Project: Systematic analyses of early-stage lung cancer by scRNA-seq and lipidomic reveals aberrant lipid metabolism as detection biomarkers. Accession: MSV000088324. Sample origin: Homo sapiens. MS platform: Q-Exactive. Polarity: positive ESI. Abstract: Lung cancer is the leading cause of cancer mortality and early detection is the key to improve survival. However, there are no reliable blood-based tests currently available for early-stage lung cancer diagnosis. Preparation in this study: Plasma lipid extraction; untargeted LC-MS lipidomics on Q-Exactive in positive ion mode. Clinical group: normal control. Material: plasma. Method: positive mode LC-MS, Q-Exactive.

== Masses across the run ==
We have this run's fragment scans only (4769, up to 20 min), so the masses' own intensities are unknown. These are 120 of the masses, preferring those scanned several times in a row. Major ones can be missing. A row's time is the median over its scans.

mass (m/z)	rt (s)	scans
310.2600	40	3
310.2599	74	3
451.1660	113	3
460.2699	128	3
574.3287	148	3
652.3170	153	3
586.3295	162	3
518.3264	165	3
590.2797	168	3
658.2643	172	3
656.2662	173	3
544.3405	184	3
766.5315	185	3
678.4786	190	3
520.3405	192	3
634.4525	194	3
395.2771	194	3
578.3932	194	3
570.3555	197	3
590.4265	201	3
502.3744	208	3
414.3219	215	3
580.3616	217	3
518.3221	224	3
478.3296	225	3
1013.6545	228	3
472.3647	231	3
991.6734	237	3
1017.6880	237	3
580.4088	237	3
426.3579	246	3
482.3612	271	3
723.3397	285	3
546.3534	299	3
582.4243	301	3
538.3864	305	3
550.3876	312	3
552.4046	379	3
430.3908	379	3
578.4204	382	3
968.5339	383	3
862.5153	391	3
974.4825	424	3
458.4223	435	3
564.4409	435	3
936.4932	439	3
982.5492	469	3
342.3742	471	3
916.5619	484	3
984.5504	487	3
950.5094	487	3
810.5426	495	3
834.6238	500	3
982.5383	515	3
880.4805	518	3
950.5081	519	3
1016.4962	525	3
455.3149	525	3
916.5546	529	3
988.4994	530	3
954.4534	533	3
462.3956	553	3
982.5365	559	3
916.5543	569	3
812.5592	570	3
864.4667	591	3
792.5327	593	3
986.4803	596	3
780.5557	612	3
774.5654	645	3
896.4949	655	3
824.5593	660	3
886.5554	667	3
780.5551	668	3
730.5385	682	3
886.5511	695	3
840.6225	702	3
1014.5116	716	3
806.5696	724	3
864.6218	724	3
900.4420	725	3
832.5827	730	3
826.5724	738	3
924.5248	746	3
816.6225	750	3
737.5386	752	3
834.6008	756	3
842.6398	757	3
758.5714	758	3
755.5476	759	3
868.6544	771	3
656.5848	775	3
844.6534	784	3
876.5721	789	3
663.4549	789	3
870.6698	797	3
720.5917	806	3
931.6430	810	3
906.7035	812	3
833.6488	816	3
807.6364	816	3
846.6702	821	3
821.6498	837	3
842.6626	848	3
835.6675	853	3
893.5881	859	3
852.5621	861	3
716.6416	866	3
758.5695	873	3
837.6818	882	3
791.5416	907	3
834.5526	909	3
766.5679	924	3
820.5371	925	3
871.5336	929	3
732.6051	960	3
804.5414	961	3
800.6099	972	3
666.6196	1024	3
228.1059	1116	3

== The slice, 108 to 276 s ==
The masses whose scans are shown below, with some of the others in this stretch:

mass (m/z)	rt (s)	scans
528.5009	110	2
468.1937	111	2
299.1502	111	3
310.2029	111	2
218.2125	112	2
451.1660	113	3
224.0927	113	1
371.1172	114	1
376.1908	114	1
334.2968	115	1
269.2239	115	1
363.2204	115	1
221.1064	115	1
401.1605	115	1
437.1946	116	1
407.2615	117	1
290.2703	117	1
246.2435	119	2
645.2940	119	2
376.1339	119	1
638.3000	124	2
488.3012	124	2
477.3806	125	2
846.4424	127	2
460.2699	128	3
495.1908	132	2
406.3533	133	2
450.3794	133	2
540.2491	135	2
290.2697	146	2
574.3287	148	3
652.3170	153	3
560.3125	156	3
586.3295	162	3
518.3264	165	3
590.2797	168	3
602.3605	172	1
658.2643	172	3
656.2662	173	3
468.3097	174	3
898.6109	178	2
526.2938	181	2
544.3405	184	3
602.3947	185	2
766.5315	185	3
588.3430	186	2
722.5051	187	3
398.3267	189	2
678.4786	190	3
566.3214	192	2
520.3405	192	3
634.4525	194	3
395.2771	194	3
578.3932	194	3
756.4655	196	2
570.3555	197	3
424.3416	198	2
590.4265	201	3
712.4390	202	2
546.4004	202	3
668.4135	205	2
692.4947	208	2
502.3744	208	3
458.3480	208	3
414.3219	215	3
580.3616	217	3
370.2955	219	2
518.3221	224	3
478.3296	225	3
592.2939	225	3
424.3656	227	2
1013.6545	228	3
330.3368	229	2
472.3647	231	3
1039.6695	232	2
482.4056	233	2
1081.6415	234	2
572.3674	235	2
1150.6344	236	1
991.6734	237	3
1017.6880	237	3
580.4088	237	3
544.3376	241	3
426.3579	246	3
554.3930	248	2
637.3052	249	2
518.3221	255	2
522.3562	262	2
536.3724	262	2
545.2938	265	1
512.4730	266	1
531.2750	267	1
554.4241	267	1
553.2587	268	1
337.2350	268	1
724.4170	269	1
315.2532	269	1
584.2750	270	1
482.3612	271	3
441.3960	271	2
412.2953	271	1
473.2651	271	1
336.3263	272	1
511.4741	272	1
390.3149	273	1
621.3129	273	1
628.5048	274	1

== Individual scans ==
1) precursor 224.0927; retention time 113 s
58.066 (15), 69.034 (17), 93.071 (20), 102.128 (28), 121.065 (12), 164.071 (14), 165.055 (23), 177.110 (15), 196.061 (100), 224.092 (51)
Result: Best ion formula, uncertain: C11H14NO4+. (p = 0.76).
Peak formulas, by exact mass:
- 58.066 C3H8N+ (C8H6O4 lost)
- 69.034 C4H5O+ (C7H9NO3 lost)
- 93.071 C7H9+ (C4H5NO4 lost)
- 121.065 C8H9O+ (C3H5NO3 lost)
- 164.071 C9H10NO2+ (C2H4O2 lost)
- 165.055 C9H9O3+ (C2H5NO lost)
- 196.061 C9H10NO4+ (C2H4 lost)
- 224.092 C11H14NO4+ (precursor)

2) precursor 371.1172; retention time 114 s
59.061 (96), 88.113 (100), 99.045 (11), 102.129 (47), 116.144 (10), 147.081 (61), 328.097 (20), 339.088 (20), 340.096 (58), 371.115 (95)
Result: Low-mass fragments fit 116.144 C7H18N+, 102.129 C6H16N+, 88.113 C5H14N+, 59.061 C2H7N2+.

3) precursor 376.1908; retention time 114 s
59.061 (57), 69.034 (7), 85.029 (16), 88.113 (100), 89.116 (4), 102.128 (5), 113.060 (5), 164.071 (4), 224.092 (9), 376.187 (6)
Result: Candidate ion formulas, none certain: C16H30N3O5S+, score 0.10. Low-mass fragments fit 88.113 C5H14N+, 85.029 C4H5O2+, 59.061 C2H7N2+.

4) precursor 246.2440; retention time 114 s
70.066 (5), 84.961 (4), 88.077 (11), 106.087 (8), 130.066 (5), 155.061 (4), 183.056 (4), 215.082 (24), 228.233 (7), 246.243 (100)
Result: Composition C14H32NO2+; not identified further. A better scan would help confirm this.

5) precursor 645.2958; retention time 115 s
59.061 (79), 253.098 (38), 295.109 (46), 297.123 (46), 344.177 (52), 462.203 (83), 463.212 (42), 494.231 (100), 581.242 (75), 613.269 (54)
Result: Mass differences fit CH4O to 613.269. Low-mass fragments fit 59.061 C2H7N2+.

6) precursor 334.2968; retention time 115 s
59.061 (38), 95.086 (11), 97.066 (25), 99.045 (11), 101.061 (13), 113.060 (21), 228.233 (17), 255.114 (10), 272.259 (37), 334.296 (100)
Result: Best ion formula, uncertain: C18H40NO4+. A better scan would help confirm this. (p = 0.83).
Peak formulas, by exact mass:
- 95.086 C7H11+
- 97.066 C6H9O+
- 99.045 C5H7O2+
- 101.061 C5H9O2+
- 113.060 C6H9O2+
- 228.233 C14H30NO+ (C4H10O3 lost)
- 272.259 C16H34NO2+ (C2H6O2 lost)
- 334.296 C18H40NO4+ (precursor)

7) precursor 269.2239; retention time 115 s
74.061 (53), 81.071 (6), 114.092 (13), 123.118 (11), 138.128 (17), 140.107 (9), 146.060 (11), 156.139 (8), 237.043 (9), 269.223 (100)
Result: Candidate ion formulas, none certain: C15H29N2O2+, score 0.14. Low-mass fragments fit 123.118 C9H15+, 81.071 C6H9+, 74.061 C3H8NO+.

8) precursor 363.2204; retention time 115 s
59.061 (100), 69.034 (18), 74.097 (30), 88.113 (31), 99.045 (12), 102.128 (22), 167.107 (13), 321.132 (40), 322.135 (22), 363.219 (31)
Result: Best ion formula, uncertain: C21H31O5+. Some main peaks are unassigned, so the spectrum may be mixed.

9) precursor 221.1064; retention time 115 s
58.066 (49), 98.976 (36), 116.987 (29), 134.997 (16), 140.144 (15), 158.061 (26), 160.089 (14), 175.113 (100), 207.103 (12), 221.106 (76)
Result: Low-mass fragments fit 140.144 C9H18N+, 58.066 C3H8N+.

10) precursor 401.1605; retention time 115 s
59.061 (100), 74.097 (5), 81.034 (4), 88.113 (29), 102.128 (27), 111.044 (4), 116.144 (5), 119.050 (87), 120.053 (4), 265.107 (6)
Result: Likely formula C22H24O7 ([M+H]+, ion C22H25O7+). Some main peaks are unassigned, so the spectrum may be mixed.

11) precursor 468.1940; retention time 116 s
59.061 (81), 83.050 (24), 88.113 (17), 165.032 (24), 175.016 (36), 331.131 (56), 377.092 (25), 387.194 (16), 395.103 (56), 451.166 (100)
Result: Candidate ion formulas, none certain: C20H30N5O6S+, score 0.09. Low-mass fragments fit 88.113 C5H14N+, 59.061 C2H7N2+.

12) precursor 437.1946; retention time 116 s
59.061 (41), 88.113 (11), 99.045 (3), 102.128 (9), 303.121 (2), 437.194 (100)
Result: Low-mass fragments fit 102.128 C6H16N+, 88.113 C5H14N+, 59.061 C2H7N2+.

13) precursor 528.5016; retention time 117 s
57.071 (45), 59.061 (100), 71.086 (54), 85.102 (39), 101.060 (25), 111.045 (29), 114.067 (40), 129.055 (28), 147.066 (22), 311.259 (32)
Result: Likely formula C32H62O4 ([M+NH4]+, ion C32H66NO4+). (p = 0.89). Class: Fatty Acyls.
Candidates for C32H62O4 [M+NH4]+, with the chance of each:
- bis(11-methyldodecyl) hexanedioate, CC(C)CCCCCCCCCCOC(=O)CCCCC(=O)OCCCCCCCCCCC(C)C 16%
- ditridecyl hexanedioate, CCCCCCCCCCCCCOC(=O)CCCCC(=O)OCCCCCCCCCCCCC 12%
- none of these 72%
Peak formulas, by exact mass:
- 57.071 C4H9+
- 71.086 C5H11+
- 85.102 C6H13+
- 101.060 C5H9O2+
- 111.045 C6H7O2+
- 129.055 C6H9O3+
- 147.066 C6H11O4+

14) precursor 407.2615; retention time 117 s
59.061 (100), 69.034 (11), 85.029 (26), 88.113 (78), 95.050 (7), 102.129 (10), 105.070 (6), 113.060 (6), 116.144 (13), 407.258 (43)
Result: Low-mass fragments fit 116.144 C7H18N+, 105.070 C8H9+, 102.129 C6H16N+, 88.113 C5H14N+, 85.029 C4H5O2+, 59.061 C2H7N2+.

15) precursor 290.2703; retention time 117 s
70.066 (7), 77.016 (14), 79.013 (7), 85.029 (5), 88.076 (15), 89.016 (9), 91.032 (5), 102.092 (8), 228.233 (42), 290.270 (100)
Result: [M+H]+ of C16H35NO3; probably 2-[decyl-[2-(2-hydroxyethoxy)ethyl]amino]ethanol, CCCCCCCCCCN(CCO)CCOCCO or a near isomer. (p = 0.73).
Peak formulas, by exact mass:
- 70.066 C4H8N+
- 85.029 C4H5O2+
- 88.076 C4H10NO+
- 102.092 C5H12NO+ (C11H24O2 lost)
- 228.233 C14H30NO+ (C2H6O2 lost)
- 290.270 C16H36NO3+ (precursor)

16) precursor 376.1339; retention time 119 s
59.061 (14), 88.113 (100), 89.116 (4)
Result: Candidate ion formulas, none certain: C18H22N3O4S+, score 0.54; C14H22N3O9+, score 0.10. The first would be C18H21N3O4S as [M+H]+. Under C18H22N3O4S+: fragments: 88.113 C5H14N+, 59.061 C2H7N2+.

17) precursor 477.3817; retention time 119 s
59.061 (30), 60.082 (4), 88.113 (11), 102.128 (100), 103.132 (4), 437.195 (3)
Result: Candidate ion formulas, none certain: C27H49N4O3+, score 0.29; C32H49N2O+, score 0.27. Low-mass fragments fit 102.128 C6H16N+, 88.113 C5H14N+, 59.061 C2H7N2+.

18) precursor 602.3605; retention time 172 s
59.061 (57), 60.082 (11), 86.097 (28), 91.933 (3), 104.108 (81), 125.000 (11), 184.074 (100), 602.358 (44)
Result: Low-mass fragments fit 104.108 C5H14NO+, 86.097 C5H12N+, 60.082 C3H10N+, 59.061 C2H7N2+. Commonly read as 104.108 (choline), though other structures fit.

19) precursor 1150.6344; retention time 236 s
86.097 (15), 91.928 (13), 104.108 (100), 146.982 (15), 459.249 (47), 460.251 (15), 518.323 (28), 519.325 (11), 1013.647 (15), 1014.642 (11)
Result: Low-mass fragments fit 104.108 C5H14NO+, 86.097 C5H12N+. Commonly read as 104.108 (choline), though other structures fit.

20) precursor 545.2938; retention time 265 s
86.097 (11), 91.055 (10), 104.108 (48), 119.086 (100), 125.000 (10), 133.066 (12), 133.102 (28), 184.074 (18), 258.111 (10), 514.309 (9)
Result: Best ion formula, uncertain: C23H41N6O9+. The call may need more than this one scan. (p = 0.71).
Peak formulas, by exact mass:
- 86.097 C5H12N+
- 91.055 C7H7+
- 104.108 C5H14NO+
- 119.086 C9H11+
- 125.000 C4HN2O3+
- 133.066 C9H9O+
- 133.102 C10H13+
- 258.111 C10H16N3O5+

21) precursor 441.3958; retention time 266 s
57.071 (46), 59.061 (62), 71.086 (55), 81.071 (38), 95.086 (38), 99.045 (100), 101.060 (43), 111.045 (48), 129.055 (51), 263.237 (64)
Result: Likely formula C27H52O4 ([M+H]+, ion C27H53O4+). (p = 0.87). Class: Fatty Acyls.
Peak formulas, by exact mass:
- 57.071 C4H9+
- 71.086 C5H11+
- 81.071 C6H9+
- 95.086 C7H11+
- 99.045 C5H7O2+
- 101.060 C5H9O2+
- 111.045 C6H7O2+
- 129.055 C6H9O3+

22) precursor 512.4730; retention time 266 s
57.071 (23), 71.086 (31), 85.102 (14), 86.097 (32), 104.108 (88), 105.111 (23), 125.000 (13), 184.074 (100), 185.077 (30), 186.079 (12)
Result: Low-mass fragments fit 104.108 C5H14NO+, 86.097 C5H12N+, 85.102 C6H13+, 71.086 C5H11+, 57.071 C4H9+. Commonly read as 104.108 (choline), though other structures fit.

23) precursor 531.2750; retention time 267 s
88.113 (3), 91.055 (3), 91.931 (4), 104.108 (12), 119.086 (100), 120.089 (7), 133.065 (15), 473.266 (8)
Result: Low-mass fragments fit 119.086 C9H11+, 104.108 C5H14NO+.

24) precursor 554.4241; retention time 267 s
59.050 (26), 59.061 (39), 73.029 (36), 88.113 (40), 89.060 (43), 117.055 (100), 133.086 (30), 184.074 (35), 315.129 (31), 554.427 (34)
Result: Low-mass fragments fit 117.055 C5H9O3+, 89.060 C4H9O2+, 88.113 C5H14N+, 73.029 C3H5O2+, 59.061 C2H7N2+, 59.050 C3H7O+. Commonly read as 89.060 (polyethylene glycol unit), though other structures fit.

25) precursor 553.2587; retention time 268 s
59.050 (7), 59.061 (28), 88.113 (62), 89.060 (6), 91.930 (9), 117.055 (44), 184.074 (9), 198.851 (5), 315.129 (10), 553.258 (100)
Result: Low-mass fragments fit 117.055 C5H9O3+, 89.060 C4H9O2+, 88.113 C5H14N+, 59.061 C2H7N2+, 59.050 C3H7O+.

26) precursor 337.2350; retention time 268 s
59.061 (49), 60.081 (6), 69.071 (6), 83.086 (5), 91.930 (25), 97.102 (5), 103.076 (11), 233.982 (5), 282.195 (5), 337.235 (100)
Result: Composition C18H34NaO4+; not identified further. Another ion of the same compound would help confirm this.

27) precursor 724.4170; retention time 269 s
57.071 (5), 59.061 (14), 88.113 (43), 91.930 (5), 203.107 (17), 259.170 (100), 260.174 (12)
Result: Low-mass fragments fit 88.113 C5H14N+, 59.061 C2H7N2+, 57.071 C4H9+.

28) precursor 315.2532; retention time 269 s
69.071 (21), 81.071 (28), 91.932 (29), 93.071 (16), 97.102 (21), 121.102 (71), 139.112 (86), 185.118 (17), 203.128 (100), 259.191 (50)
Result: C18H34O4, seen as [M+H]+. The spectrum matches Dibutyl sebacate, C(CCCCCC(=O)OCCCC)CCC(=O)OCCCC (MSI level 2). Compound class: Fatty Acyls.
Peak formulas, by exact mass:
- 69.071 C5H9+
- 81.071 C6H9+
- 93.071 C7H9+
- 97.102 C7H13+
- 121.102 C9H13+
- 139.112 C9H15O+ (C9H20O3 lost)
- 185.118 C10H17O3+ (C8H18O lost)
- 203.128 C10H19O4+ (C8H16 lost)
- 259.191 C14H27O4+ from *OC(=O)CCCCCCCCC(=O)OCCCC

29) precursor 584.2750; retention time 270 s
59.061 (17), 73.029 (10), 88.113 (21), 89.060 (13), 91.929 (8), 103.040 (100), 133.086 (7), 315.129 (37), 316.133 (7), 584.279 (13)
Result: Best ion formula, uncertain: C27H48Cl2NO8+. (p = 0.65).
Peak formulas, by exact mass:
- 73.029 C3H5O2+
- 103.040 C4H7O3+
- 315.129 C17H25Cl2O+
- 584.279 C27H48Cl2NO8+ (precursor)

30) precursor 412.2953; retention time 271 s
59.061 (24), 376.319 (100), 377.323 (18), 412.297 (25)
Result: Mass differences fit HCl to 376.319. Low-mass fragments fit 59.061 C2H7N2+.

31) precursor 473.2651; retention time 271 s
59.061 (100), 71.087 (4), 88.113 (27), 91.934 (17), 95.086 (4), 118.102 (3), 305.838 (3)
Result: Candidate ion formulas, none certain: C26H37N2O6+, score 0.12. Low-mass fragments fit 88.113 C5H14N+, 59.061 C2H7N2+.

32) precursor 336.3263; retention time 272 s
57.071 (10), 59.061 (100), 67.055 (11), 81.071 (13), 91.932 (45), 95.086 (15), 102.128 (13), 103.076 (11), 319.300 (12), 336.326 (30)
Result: Composition C22H42NO+; not identified further. A better scan would help confirm this. Some main peaks are unassigned, so the spectrum may be mixed.

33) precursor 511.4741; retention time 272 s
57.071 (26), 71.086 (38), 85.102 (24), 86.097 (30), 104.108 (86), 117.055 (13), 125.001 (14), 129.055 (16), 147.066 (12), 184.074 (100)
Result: Low-mass fragments fit 117.055 C5H9O3+, 104.108 C5H14NO+, 86.097 C5H12N+, 85.102 C6H13+, 71.086 C5H11+, 57.071 C4H9+. Commonly read as 104.108 (choline), though other structures fit.

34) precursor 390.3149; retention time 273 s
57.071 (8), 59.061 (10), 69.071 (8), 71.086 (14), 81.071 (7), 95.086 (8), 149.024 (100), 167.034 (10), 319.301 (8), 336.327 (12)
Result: Low-mass fragments fit 95.086 C7H11+, 81.071 C6H9+, 71.086 C5H11+, 69.071 C5H9+, 59.061 C2H7N2+, 57.071 C4H9+.

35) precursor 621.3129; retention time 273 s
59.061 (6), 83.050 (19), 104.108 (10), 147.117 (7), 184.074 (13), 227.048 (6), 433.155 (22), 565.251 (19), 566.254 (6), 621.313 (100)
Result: Mass differences fit C4H8 to 565.251. Low-mass fragments fit 104.108 C5H14NO+, 59.061 C2H7N2+. Commonly read as 104.108 (choline), though other structures fit.

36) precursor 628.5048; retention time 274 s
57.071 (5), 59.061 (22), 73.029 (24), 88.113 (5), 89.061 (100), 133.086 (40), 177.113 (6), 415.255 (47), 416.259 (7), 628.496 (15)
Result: Low-mass fragments fit 89.061 C4H9O2+, 73.029 C3H5O2+, 59.061 C2H7N2+. Commonly read as 89.061 (polyethylene glycol unit), though other structures fit.

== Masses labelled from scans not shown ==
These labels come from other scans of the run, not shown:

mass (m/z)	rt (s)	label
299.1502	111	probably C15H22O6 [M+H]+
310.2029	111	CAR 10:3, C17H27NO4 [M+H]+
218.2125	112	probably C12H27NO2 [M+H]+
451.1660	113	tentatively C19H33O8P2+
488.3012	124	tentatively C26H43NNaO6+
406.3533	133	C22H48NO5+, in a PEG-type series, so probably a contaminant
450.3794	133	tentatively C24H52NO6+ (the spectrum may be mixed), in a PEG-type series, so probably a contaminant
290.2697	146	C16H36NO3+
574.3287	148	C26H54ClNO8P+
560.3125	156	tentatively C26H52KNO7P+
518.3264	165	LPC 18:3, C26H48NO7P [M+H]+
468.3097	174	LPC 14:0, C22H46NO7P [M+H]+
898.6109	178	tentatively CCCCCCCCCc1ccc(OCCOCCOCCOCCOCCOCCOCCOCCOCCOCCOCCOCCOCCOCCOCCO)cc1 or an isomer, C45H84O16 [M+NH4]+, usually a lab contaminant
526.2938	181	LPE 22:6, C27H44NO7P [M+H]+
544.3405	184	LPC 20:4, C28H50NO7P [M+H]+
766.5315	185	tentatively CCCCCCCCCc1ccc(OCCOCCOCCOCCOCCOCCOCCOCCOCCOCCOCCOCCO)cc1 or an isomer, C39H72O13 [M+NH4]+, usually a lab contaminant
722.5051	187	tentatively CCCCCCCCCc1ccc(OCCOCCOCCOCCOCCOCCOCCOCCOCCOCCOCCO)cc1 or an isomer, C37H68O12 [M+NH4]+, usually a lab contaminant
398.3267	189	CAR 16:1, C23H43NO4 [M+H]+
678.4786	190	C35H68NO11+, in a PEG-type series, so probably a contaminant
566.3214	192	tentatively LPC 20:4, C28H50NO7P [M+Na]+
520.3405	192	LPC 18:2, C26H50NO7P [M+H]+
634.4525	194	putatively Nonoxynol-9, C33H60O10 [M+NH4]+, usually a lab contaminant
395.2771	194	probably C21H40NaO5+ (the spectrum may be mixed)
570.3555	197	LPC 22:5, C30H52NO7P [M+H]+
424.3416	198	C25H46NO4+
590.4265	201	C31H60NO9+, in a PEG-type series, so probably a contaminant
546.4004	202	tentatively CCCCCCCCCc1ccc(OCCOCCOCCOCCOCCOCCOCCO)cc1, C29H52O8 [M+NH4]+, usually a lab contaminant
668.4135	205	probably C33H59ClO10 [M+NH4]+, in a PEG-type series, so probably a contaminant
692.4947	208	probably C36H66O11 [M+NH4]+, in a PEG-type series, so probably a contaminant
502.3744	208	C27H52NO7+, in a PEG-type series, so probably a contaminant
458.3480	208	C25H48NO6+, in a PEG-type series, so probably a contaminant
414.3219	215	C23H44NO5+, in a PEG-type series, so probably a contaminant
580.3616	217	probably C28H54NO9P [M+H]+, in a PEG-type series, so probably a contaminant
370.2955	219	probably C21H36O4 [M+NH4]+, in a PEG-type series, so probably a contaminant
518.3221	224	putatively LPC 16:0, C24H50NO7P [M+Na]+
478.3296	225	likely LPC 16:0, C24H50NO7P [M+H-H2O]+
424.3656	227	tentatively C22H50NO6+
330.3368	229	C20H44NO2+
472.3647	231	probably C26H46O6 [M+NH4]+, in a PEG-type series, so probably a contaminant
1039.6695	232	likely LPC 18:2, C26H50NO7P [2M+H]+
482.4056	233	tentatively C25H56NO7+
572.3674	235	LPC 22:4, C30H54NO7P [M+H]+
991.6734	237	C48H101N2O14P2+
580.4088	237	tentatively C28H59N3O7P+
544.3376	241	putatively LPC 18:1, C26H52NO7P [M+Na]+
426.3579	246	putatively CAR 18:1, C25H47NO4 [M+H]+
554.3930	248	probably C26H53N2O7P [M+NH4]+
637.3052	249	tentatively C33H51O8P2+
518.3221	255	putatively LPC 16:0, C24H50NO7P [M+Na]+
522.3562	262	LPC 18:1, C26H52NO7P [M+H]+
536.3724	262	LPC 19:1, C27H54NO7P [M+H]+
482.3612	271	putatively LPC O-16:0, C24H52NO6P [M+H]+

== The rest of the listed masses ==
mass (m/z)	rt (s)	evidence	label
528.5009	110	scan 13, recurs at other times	probably C32H62O4 [M+NH4]+ (perhaps background, or a peak's tail)
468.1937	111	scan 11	no label
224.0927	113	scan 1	tentatively C11H14NO4+
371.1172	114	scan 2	no label
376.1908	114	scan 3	no label
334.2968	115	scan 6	tentatively C18H40NO4+
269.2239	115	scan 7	no label
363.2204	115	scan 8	tentatively C21H31O5+ (the spectrum may be mixed)
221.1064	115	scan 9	no label
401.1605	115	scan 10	probably C22H24O7 [M+H]+ (the spectrum may be mixed)
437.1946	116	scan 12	no label
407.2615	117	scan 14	no label
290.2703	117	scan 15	likely 2-[decyl-[2-(2-hydroxyethoxy)ethyl]amino]ethanol or an isomer, C16H35NO3 [M+H]+, usually a lab contaminant
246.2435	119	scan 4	probably C14H32NO2+
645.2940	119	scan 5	no label
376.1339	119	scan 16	no label
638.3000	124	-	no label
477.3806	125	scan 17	no label
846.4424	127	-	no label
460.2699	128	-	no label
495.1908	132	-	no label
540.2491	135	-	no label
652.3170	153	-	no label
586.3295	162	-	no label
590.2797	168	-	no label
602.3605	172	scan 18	no label
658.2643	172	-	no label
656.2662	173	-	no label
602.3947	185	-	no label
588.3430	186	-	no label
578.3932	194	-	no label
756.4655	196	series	likely an ethoxylated polymer, in a series 44.026 Da apart in neutral mass
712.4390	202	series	likely an ethoxylated polymer, in a series 44.026 Da apart in neutral mass
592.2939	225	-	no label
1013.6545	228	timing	probably [2M+Na]+ of the molecule that gives 518.3221 (putatively LPC 16:0)
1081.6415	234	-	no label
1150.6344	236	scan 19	no label
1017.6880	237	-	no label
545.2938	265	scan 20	tentatively C23H41N6O9+
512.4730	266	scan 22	no label
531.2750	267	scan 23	no label
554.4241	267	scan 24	no label
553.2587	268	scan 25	no label
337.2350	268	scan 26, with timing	probably [M+Na]+ of the molecule that gives 315.2532 (putatively Dibutyl sebacate), usually a lab contaminant
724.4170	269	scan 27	no label
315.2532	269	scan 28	putatively Dibutyl sebacate, C18H34O4 [M+H]+, usually a lab contaminant
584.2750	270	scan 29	tentatively C27H48Cl2NO8+
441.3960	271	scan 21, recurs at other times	probably C27H52O4 [M+H]+ (perhaps background, or a peak's tail)
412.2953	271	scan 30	no label
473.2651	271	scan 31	no label
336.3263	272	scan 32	probably C22H42NO+ (the spectrum may be mixed)
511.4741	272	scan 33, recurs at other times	no label (perhaps background, or a peak's tail)
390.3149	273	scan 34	no label
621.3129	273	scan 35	no label
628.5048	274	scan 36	no label

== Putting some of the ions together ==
- At 224 s, 2 masses probably come from one molecule, putatively LPC 16:0 (C24H50NO7P): 518.3221 [M+Na]+ and 1013.6545 [2M+Na]+.
- At 269 s, 2 masses probably come from one molecule, putatively Dibutyl sebacate (C18H34O4), usually a lab contaminant: 315.2532 [M+H]+ and 337.2350 [M+Na]+.